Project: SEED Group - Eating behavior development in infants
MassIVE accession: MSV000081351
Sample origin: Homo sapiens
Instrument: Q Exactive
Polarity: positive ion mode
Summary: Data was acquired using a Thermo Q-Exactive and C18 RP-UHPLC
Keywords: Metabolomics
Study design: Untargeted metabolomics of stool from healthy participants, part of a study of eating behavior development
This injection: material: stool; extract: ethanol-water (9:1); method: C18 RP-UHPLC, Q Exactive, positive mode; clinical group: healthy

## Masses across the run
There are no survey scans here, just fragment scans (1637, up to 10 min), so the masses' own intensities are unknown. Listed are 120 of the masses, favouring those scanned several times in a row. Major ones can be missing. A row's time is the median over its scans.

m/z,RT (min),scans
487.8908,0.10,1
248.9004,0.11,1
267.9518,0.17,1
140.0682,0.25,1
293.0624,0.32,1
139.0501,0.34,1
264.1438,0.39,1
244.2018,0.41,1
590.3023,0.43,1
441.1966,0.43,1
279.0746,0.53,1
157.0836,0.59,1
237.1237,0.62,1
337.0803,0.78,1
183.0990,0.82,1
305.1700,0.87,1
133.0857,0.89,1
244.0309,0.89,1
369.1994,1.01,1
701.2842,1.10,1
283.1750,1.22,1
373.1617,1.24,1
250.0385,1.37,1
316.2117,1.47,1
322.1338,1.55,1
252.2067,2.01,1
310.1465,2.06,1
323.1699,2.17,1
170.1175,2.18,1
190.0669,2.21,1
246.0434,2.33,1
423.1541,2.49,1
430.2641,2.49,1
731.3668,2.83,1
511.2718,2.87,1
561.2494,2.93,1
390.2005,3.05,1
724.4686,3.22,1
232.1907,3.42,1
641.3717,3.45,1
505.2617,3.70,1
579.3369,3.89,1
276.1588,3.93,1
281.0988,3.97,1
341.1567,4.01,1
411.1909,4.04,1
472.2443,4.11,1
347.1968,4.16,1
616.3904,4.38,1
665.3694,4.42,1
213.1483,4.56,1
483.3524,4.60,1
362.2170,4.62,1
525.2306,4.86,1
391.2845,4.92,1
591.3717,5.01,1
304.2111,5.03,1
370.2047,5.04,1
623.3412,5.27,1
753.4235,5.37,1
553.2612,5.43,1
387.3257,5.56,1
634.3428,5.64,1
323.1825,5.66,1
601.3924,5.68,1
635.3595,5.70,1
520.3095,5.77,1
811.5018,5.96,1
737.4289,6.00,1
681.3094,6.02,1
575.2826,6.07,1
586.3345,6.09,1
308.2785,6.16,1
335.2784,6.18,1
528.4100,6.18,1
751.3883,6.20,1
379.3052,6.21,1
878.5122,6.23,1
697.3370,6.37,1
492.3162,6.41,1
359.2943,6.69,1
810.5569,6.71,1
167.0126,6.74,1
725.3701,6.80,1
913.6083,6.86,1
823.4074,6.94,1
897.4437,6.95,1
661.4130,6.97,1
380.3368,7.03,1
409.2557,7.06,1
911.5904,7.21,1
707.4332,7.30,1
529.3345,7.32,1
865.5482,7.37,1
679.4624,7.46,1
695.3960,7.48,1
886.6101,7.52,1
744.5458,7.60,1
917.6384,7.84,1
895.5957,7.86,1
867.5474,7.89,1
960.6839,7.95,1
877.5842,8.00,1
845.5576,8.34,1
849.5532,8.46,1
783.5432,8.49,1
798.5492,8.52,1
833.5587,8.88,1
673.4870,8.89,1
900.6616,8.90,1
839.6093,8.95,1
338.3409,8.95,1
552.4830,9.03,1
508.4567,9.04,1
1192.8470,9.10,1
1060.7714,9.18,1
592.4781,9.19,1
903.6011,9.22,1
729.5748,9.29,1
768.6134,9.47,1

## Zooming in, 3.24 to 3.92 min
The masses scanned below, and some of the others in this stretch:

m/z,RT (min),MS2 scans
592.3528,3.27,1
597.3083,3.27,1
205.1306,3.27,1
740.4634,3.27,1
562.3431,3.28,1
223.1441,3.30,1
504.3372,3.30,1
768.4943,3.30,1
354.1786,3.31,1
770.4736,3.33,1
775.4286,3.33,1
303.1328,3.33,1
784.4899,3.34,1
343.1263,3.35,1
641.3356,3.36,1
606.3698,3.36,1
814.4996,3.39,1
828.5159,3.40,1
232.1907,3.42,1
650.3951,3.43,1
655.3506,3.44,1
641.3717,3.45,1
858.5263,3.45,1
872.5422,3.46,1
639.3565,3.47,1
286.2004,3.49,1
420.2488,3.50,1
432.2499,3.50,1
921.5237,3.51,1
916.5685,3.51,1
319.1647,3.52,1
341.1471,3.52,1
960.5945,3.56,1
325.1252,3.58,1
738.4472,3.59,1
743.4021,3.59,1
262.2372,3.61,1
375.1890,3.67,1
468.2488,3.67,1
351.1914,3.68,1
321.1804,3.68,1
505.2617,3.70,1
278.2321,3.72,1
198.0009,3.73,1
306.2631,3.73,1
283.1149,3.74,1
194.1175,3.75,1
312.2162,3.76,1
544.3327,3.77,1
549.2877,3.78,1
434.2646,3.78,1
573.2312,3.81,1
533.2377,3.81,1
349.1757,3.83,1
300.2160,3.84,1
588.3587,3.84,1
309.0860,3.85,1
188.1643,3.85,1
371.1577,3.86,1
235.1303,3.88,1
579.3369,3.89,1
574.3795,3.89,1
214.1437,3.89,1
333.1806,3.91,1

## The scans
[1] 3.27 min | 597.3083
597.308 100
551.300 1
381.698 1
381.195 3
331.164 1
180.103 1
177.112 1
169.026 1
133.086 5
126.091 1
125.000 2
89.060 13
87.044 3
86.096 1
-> Likely formula C25H50O14 ([M+Na]+, ion C25H50NaO14+). Another ion of the same compound would help confirm this.
Peaks:
  87.044: C4H7O2+
  89.060: C4H9O2+
  177.112: C8H17O4+
  597.308: precursor

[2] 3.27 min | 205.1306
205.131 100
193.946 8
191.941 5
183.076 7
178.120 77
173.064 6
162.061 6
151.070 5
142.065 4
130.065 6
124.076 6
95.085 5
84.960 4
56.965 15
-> The ion is C10H18N2NaO+. This scan alone may not settle the call.
Peaks:
  95.085: C7H11+
  124.076: C7H10NO+ (C3H8NNa lost)
  178.120: C9H17NNaO+ (HCN lost)
  205.131: precursor

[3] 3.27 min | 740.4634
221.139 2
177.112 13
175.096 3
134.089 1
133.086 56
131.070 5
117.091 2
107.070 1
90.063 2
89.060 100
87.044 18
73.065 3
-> [M+NH4]+ of C32H66O17, probably HO-PEG16-OH, OCCOCCOCCOCCOCCOCCOCCOCCOCCOCCOCCOCCOCCOCCOCCOCCO.
Peaks:
  87.044: C4H7O2+
  89.060: C4H9O2+ from *CCOCCO
  131.070: C6H11O3+
  177.112: C8H17O4+ from *CCOCCOCCOCCO
Ranked candidates for C32H66O17 [M+NH4]+:
  HO-PEG16-OH, OCCOCCOCCOCCOCCOCCOCCOCCOCCOCCOCCOCCOCCOCCOCCOCCO, p=84%
  not listed, p=16%

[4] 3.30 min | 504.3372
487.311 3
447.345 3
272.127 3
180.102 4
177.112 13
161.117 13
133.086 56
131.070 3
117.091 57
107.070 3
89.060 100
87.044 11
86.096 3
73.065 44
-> [M+NH4]+ of C22H46O11; best candidate, uncertain: CCOCCOCCOCCOCCOCCOCCOCCOCCOCCOCCO.
Peaks:
  73.065: C4H9O+
  87.044: C4H7O2+
  89.060: C4H9O2+
  117.091: C6H13O2+
  161.117: C8H17O3+
  177.112: C8H17O4+
Ranked candidates for C22H46O11 [M+NH4]+:
  CCOCCOCCOCCOCCOCCOCCOCCOCCOCCOCCO, p=61%
  not listed, p=39%

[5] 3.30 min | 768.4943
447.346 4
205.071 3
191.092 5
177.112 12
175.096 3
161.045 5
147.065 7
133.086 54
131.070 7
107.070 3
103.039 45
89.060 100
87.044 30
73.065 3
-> Likely formula C34H70O17 ([M+NH4]+, ion C34H74NO17+). This scan alone may not settle the call.
Peaks:
  87.044: C4H7O2+
  89.060: C4H9O2+
  103.039: C4H7O3+
  131.070: C6H11O3+
  147.065: C6H11O4+
  161.045: C6H9O5+
  177.112: C8H17O4+
  191.092: C8H15O5+

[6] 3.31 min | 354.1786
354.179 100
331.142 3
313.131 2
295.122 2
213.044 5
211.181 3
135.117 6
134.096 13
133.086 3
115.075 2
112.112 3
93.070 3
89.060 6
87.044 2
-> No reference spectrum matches. No formula scored well. Small ions: 135.117 C10H15+, 134.096 C9H12N+, 115.075 C6H11O2+, 112.112 C7H14N+, 93.070 C7H9+, 89.060 C4H9O2+, 87.044 C4H7O2+. Possible markers: 89.060 (polyethylene glycol unit).

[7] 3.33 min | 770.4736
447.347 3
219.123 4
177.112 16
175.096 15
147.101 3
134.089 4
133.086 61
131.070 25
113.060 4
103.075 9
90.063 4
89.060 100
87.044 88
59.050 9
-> Best ion formula, uncertain: C33H72NO18+.
Peaks:
  59.050: C3H7O+
  87.044: C4H7O2+
  89.060: C4H9O2+
  103.075: C5H11O2+
  131.070: C6H11O3+
  175.096: C8H15O4+
  177.112: C8H17O4+

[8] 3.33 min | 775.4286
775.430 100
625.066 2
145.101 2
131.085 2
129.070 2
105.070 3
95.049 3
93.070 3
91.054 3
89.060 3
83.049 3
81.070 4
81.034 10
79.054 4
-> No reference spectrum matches. No formula scored well. Small ions: 145.101 C11H13+, 131.085 C10H11+, 129.070 C10H9+, 105.070 C8H9+, 95.049 C6H7O+, 93.070 C7H9+, 91.054 C7H7+, 89.060 C4H9O2+, 83.049 C5H7O+, 81.070 C6H9+, 81.034 C5H5O+, 79.054 C6H7+. Possible markers: 91.054 (benzyl or tropylium), 89.060 (polyethylene glycol unit).

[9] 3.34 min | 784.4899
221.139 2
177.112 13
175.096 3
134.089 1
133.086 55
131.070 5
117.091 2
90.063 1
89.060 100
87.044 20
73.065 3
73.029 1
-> [M+NH4]+ of C34H70O18, probably HO-PEG17-OH, OCCOCCOCCOCCOCCOCCOCCOCCOCCOCCOCCOCCOCCOCCOCCOCCOCCO.
Peaks:
  87.044: C4H7O2+
  89.060: C4H9O2+ from *CCOCCO
  131.070: C6H11O3+
  177.112: C8H17O4+ from *CCOCCOCCOCCO
Ranked candidates for C34H70O18 [M+NH4]+:
  HO-PEG17-OH, OCCOCCOCCOCCOCCOCCOCCOCCOCCOCCOCCOCCOCCOCCOCCOCCOCCO, p=87%
  not listed, p=13%

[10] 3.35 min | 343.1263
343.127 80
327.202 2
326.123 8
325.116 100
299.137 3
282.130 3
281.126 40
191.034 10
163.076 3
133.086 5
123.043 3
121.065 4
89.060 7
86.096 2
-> Best ion formula, uncertain: C16H20N2NaO5+. Another ion of the same compound would help confirm this.
Peaks:
  89.060: C4H9O2+
  191.034: C10H7O4+
  281.126: C15H18N2NaO2+ (CH2O3 lost)
  325.116: C16H18N2NaO4+ (H2O lost)
  343.127: precursor

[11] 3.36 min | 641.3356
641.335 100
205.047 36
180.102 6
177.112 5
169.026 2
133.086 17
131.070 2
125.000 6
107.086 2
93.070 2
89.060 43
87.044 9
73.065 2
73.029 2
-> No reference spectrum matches. No formula scored well. Small ions: 89.060 C4H9O2+, 87.044 C4H7O2+. Possible markers: 89.060 (polyethylene glycol unit).

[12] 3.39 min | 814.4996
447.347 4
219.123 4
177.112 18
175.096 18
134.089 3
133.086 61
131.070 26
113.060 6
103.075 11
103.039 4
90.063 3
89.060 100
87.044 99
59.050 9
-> Likely formula C35H72O19 ([M+NH4]+, ion C35H76NO19+). This scan alone may not settle the call.
Peaks:
  59.050: C3H7O+
  87.044: C4H7O2+
  89.060: C4H9O2+
  103.039: C4H7O3+
  103.075: C5H11O2+
  113.060: C6H9O2+
  131.070: C6H11O3+
  175.096: C8H15O4+
  177.112: C8H17O4+
Ranked candidates for C35H72O19 [M+NH4]+:
  OCCOCCOCCOCCOCCOCCOCCOCCOCCOCCOCCOCCOCCOCCOCCOCCOCC(O)CO (in silico), p=6%
  OCCOCCOCCOCCOCC(COCCOCCOCCO)(COCCOCCOCCOCCO)COCCOCCOCCOCCO, p=4%
  not listed, p=90%

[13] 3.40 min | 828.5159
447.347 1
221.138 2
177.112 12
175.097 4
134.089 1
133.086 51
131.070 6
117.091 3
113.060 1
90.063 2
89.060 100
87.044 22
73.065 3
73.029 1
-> [M+NH4]+ of C36H74O19, probably OCCOCCOCCOCCOCCOCCOCCOCCOCCOCCOCCOCCOCCOCCOCCOCCOCCOCCO.
Peaks:
  87.044: C4H7O2+
  89.060: C4H9O2+ from *CCOCCO
  131.070: C6H11O3+
  177.112: C8H17O4+ from *CCOCCOCCOCCO
Ranked candidates for C36H74O19 [M+NH4]+:
  OCCOCCOCCOCCOCCOCCOCCOCCOCCOCCOCCOCCOCCOCCOCCOCCOCCOCCO, p=70%
  not listed, p=30%

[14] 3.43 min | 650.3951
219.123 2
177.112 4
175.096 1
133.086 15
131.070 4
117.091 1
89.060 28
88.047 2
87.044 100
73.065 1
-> [M+NH4]+ of C28H56O15, probably CC(=O)OCCOCCOCCOCCOCCOCCOCCOCCOCCOCCOCCOCCOCCO. Likely class: Carboxylic acids and derivatives.
Peaks:
  87.044: C4H7O2+
  89.060: C4H9O2+
  131.070: C6H11O3+
Ranked candidates for C28H56O15 [M+NH4]+:
  CC(=O)OCCOCCOCCOCCOCCOCCOCCOCCOCCOCCOCCOCCOCCO, p=75%
  not listed, p=25%

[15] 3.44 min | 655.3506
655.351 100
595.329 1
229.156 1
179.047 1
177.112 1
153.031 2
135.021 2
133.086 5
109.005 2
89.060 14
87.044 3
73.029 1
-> Elutes with scan 14, and the two masses fit one molecule, C28H56O15, as [M+NH4]+ there and [M+Na]+ here. The ion is then C28H56NaO15+.
Peaks:
  73.029: C3H5O2+
  87.044: C4H7O2+
  89.060: C4H9O2+
  177.112: C8H17O4+
  595.329: C26H52NaO13+ (C2H4O2 lost)
  655.351: precursor

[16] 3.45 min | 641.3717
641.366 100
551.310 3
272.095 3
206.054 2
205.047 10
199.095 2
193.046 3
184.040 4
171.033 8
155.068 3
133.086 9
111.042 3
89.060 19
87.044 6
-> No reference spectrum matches. No formula scored well. Small ions: 89.060 C4H9O2+, 87.044 C4H7O2+. Possible markers: 89.060 (polyethylene glycol unit).

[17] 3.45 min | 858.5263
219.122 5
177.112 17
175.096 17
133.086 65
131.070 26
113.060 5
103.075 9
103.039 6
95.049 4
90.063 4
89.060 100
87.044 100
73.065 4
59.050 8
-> Best ion formula, uncertain: C37H80NO20+.
Peaks:
  59.050: C3H7O+
  87.044: C4H7O2+
  89.060: C4H9O2+
  103.039: C4H7O3+
  103.075: C5H11O2+
  113.060: C6H9O2+
  131.070: C6H11O3+
  175.096: C8H15O4+
  177.112: C8H17O4+
  219.122: C10H19O5+

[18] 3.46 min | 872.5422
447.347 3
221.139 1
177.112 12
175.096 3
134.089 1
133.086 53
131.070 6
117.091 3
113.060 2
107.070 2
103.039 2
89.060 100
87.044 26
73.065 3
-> [M+NH4]+ of C38H78O20, probably OCCOCCOCCOCCOCCOCCOCCOCCOCCOCCOCCOCCOCCOCCOCCOCCOCCOCCOCCO. Likely class: Organooxygen compounds.
Peaks:
  87.044: C4H7O2+
  89.060: C4H9O2+ from *CCOCCO
  131.070: C6H11O3+
  177.112: C8H17O4+ from *CCOCCOCCOCCO
Ranked candidates for C38H78O20 [M+NH4]+:
  OCCOCCOCCOCCOCCOCCOCCOCCOCCOCCOCCOCCOCCOCCOCCOCCOCCOCCOCCO, p=73%
  not listed, p=27%

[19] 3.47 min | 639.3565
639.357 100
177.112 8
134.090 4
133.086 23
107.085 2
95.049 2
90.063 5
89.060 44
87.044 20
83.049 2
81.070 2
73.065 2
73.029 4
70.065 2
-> Likely formula C28H56O14 ([M+Na]+, ion C28H56NaO14+). Another ion of the same compound would help confirm this.
Peaks:
  73.029: C3H5O2+
  73.065: C4H9O+
  83.049: C5H7O+
  87.044: C4H7O2+
  89.060: C4H9O2+
  95.049: C6H7O+
  107.085: C8H11+
  177.112: C8H17O4+
  639.357: precursor

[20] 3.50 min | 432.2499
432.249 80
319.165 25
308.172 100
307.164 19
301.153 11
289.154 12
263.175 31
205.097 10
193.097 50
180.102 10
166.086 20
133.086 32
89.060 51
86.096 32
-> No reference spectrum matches. Tentative formulas, best first: C23H34N3O5+, score 0.52. If right, neutral C23H33N3O5, [M+H]+. Assuming C23H34N3O5+: assigned ions: 319.165 C17H23N2O4+, 307.164 C16H23N2O4+, 301.153 C17H21N2O3+, 289.154 C16H21N2O3+, 263.175 C15H23N2O2+, 205.097 C11H13N2O2+, 193.097 C10H13N2O2+, 180.102 C10H14NO2+, 166.086 C9H12NO2+, 86.096 C5H12N+.

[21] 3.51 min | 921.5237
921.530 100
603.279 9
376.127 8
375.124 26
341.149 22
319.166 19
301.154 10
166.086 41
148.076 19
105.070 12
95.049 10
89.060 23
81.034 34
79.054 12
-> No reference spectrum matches. No formula scored well. Small ions: 105.070 C8H9+, 95.049 C6H7O+, 89.060 C4H9O2+, 81.034 C5H5O+, 79.054 C6H7+. Possible markers: 89.060 (polyethylene glycol unit).

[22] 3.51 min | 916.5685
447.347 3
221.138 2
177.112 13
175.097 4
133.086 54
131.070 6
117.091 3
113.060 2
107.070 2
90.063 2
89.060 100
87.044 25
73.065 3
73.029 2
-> [M+NH4]+ of C40H82O21, probably OCCOCCOCCOCCOCCOCCOCCOCCOCCOCCOCCOCCOCCOCCOCCOCCOCCOCCOCCOCCO.
Peaks:
  87.044: C4H7O2+
  89.060: C4H9O2+ from *CCOCCO
  131.070: C6H11O3+
  177.112: C8H17O4+ from *CCOCCOCCOCCO
Ranked candidates for C40H82O21 [M+NH4]+:
  OCCOCCOCCOCCOCCOCCOCCOCCOCCOCCOCCOCCOCCOCCOCCOCCOCCOCCOCCOCCO, p=77%
  not listed, p=23%

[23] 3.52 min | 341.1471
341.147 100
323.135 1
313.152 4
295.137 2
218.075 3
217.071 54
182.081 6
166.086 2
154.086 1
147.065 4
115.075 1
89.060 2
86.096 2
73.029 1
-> Best ion formula, uncertain: C17H22N2NaO4+. This scan alone may not settle the call.
Peaks:
  147.065: C6H11O4+
  182.081: C9H12NO3+
  217.071: C10H12NNaO3+•
  313.152: C16H22N2NaO3+ (CO lost)
  341.147: precursor

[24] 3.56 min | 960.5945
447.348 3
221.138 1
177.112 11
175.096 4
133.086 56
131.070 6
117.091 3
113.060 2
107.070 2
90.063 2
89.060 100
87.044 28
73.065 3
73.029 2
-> [M+NH4]+ of C42H86O22, probably OCCOCCOCCOCCOCCOCCOCCOCCOCCOCCOCCOCCOCCOCCOCCOCCOCCOCCOCCOCCOCCO. Likely class: Organooxygen compounds.
Peaks:
  87.044: C4H7O2+
  89.060: C4H9O2+ from *CCOCCO
  131.070: C6H11O3+
  177.112: C8H17O4+ from *CCOCCOCCOCCO
Ranked candidates for C42H86O22 [M+NH4]+:
  OCCOCCOCCOCCOCCOCCOCCOCCOCCOCCOCCOCCOCCOCCOCCOCCOCCOCCOCCOCCOCCO, p=77%
  not listed, p=23%

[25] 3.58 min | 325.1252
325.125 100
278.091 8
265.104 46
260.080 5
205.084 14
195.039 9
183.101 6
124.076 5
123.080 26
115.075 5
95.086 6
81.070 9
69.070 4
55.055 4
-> Best ion formula, uncertain: C14H22NaO7+.
Peaks:
  55.055: C4H7+
  69.070: C5H9+
  81.070: C6H9+
  95.086: C7H11+
  115.075: C6H11O2+
  123.080: C8H11O+
  183.101: C10H15O3+
  205.084: C10H14NaO3+
  265.104: C12H18NaO5+ (C2H4O2 lost)
  325.125: precursor
Ranked candidates for C14H22O7 [M+Na]+:
  (5,6-diacetyloxy-3,4-dimethyloxan-2-yl)methyl acetate, CC(=O)OCC1OC(OC(C)=O)C(OC(C)=O)C(C)C1C, p=20%
  (3,4-diacetyloxy-5,6-dimethyloxan-2-yl)methyl acetate, CC(=O)OCC1OC(C)C(C)C(OC(C)=O)C1OC(C)=O, p=11%
  (3,5-diacetyloxy-4,6-dimethyloxan-2-yl)methyl acetate, CC(=O)OCC1OC(C)C(OC(C)=O)C(C)C1OC(C)=O, p=4%
  CC(=O)OCC1OC(C(C)C)C(OC(C)=O)C1OC(C)=O, p=4%
  not listed, p=61%

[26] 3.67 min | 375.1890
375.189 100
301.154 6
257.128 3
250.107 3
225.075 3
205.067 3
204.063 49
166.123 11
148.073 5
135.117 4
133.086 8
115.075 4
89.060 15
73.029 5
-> Best ion formula, uncertain: C18H28N2NaO5+. Another ion of the same compound would help confirm this.
Peaks:
  73.029: C3H5O2+
  115.075: C6H11O2+
  135.117: C10H15+
  148.073: C7H11NNaO+
  166.123: C10H16NO+
  204.063: C9H11NNaO3+
  225.075: C11H13O5+
  250.107: C13H16NO4+
  257.128: C15H17N2O2+
  301.154: C17H21N2O3+
  375.189: precursor

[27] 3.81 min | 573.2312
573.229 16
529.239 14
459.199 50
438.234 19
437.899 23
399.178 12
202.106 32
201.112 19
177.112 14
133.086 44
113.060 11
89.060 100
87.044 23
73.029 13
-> Best ion formula, uncertain: C28H38NaO11+. Another ion of the same compound would help confirm this.
Peaks:
  73.029: C3H5O2+
  87.044: C4H7O2+
  89.060: C4H9O2+
  113.060: C6H9O2+
  177.112: C8H17O4+
  201.112: C10H17O4+
  399.178: C21H28NaO6+
  459.199: C23H32NaO8+
  529.239: C27H38NaO9+ (CO2 lost)
  573.229: precursor

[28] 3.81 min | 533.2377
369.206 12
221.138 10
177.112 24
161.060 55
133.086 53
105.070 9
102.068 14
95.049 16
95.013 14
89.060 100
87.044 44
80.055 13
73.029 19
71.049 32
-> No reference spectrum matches. Tentative formulas, best first: C28H37O10+, score 0.76. Assuming C28H37O10+: assigned ions: 369.206 C23H29O4+, 221.138 C10H21O5+, 177.112 C8H17O4+, 161.060 C10H9O2+, 105.070 C8H9+, 95.049 C6H7O+, 95.013 C5H3O2+, 89.060 C4H9O2+, 87.044 C4H7O2+, 73.029 C3H5O2+, 71.049 C4H7O+.

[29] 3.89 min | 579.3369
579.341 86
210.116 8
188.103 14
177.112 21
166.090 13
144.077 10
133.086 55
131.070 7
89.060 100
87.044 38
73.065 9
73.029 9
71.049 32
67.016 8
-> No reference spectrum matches. No formula scored well. Small ions: 144.077 C5H10N3O2+, 131.070 C6H11O3+, 89.060 C4H9O2+, 87.044 C4H7O2+, 73.065 C4H9O+, 73.029 C3H5O2+, 71.049 C4H7O+. Possible markers: 89.060 (polyethylene glycol unit).

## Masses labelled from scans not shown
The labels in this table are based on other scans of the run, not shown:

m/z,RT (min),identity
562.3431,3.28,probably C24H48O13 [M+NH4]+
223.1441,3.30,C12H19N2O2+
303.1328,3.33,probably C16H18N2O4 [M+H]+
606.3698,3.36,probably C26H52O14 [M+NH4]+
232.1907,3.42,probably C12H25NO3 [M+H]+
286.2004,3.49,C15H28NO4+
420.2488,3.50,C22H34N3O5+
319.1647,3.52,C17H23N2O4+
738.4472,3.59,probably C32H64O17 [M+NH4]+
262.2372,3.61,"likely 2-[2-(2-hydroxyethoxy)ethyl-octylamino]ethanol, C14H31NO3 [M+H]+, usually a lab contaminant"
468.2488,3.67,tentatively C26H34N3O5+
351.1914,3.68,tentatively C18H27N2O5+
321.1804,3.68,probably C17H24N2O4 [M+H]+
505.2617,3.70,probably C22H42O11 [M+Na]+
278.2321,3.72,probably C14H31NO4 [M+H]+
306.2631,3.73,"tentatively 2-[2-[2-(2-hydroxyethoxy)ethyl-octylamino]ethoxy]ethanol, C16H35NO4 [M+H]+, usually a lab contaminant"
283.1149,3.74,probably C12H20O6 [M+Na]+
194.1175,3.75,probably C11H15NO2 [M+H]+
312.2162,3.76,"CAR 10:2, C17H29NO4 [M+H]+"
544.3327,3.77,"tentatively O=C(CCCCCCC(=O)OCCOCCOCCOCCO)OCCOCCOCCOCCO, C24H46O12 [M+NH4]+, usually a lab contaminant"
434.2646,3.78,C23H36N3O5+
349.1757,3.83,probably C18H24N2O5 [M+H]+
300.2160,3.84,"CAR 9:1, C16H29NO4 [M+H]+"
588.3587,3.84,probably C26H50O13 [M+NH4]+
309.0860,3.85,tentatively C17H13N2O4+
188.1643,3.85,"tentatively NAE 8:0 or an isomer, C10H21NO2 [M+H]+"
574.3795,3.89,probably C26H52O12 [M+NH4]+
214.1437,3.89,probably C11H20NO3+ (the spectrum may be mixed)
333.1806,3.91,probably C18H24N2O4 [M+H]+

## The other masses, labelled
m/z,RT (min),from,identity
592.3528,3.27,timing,probably [M+NH4]+ of the molecule that gives 597.3083 (C25H50O14)
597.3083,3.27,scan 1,probably C25H50O14 [M+Na]+
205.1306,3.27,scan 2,probably C10H18N2NaO+
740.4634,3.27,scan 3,"likely HO-PEG16-OH, C32H66O17 [M+NH4]+, usually a lab contaminant"
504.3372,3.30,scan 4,"tentatively CCOCCOCCOCCOCCOCCOCCOCCOCCOCCOCCO, C22H46O11 [M+NH4]+, usually a lab contaminant"
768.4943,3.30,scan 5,"probably C34H70O17 [M+NH4]+, in a PEG-type series, so probably a contaminant"
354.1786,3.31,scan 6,unknown
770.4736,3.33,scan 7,tentatively C33H72NO18+
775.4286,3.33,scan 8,unknown
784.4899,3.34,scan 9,"likely HO-PEG17-OH, C34H70O18 [M+NH4]+, usually a lab contaminant"
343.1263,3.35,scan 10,tentatively C16H20N2NaO5+
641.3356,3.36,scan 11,unknown
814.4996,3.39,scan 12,probably C35H72O19 [M+NH4]+
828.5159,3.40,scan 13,"likely OCCOCCOCCOCCOCCOCCOCCOCCOCCOCCOCCOCCOCCOCCOCCOCCOCCOCCO, C36H74O19 [M+NH4]+, usually a lab contaminant"
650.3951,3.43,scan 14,"likely CC(=O)OCCOCCOCCOCCOCCOCCOCCOCCOCCOCCOCCOCCOCCO, C28H56O15 [M+NH4]+, usually a lab contaminant"
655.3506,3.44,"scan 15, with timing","probably [M+Na]+ of the molecule that gives 650.3951 (C28H56O15), usually a lab contaminant"
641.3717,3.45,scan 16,unknown
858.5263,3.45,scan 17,tentatively C37H80NO20+
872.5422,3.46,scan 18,"likely OCCOCCOCCOCCOCCOCCOCCOCCOCCOCCOCCOCCOCCOCCOCCOCCOCCOCCOCCO, C38H78O20 [M+NH4]+, usually a lab contaminant"
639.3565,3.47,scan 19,probably C28H56O14 [M+Na]+
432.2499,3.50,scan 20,unknown
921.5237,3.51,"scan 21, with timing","probably [M+Na]+ of the molecule that gives 916.5685 (C40H82O21), usually a lab contaminant"
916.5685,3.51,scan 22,"likely OCCOCCOCCOCCOCCOCCOCCOCCOCCOCCOCCOCCOCCOCCOCCOCCOCCOCCOCCOCCO, C40H82O21 [M+NH4]+, usually a lab contaminant"
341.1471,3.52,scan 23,tentatively C17H22N2NaO4+
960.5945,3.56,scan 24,"likely OCCOCCOCCOCCOCCOCCOCCOCCOCCOCCOCCOCCOCCOCCOCCOCCOCCOCCOCCOCCOCCO, C42H86O22 [M+NH4]+, usually a lab contaminant"
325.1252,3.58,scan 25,tentatively C14H22NaO7+
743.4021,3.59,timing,probably [M+Na]+ of the molecule that gives 738.4472 (C32H64O17)
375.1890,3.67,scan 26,tentatively C18H28N2NaO5+
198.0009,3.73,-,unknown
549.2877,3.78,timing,"probably [M+Na]+ of the molecule that gives 544.3327 (tentatively O=C(CCCCCCC(=O)OCCOCCOCCOCCO)OCCOCCOCCOCCO), usually a lab contaminant"
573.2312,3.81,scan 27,tentatively C28H38NaO11+
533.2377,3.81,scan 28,unknown
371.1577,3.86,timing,probably [M+Na]+ of the molecule that gives 349.1757 (C18H24N2O5)
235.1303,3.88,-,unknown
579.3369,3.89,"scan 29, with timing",probably [M+Na]+ of the molecule that gives 574.3795 (C26H52O12)

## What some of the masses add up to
- At 3.27 min, 2 masses probably come from one molecule, C25H50O14: 597.3083 [M+Na]+ and 592.3528 [M+NH4]+.
- At 3.43 min, 2 masses probably come from one molecule, likely CC(=O)OCCOCCOCCOCCOCCOCCOCCOCCOCCOCCOCCOCCOCCO (C28H56O15), usually a lab contaminant: 650.3951 [M+NH4]+ and 655.3506 [M+Na]+.
- At 3.51 min, 2 masses probably come from one molecule, likely OCCOCCOCCOCCOCCOCCOCCOCCOCCOCCOCCOCCOCCOCCOCCOCCOCCOCCOCCOCCO (C40H82O21), usually a lab contaminant: 916.5685 [M+NH4]+ and 921.5237 [M+Na]+.
- At 3.59 min, 2 masses probably come from one molecule, C32H64O17: 738.4472 [M+NH4]+ and 743.4021 [M+Na]+.
- At 3.77 min, 2 masses probably come from one molecule, tentatively O=C(CCCCCCC(=O)OCCOCCOCCOCCO)OCCOCCOCCOCCO (C24H46O12), usually a lab contaminant: 544.3327 [M+NH4]+ and 549.2877 [M+Na]+.
- At 3.83 min, 2 masses probably come from one molecule, C18H24N2O5: 349.1757 [M+H]+ and 371.1577 [M+Na]+.
- At 3.89 min, 2 masses probably come from one molecule, C26H52O12: 574.3795 [M+NH4]+ and 579.3369 [M+Na]+.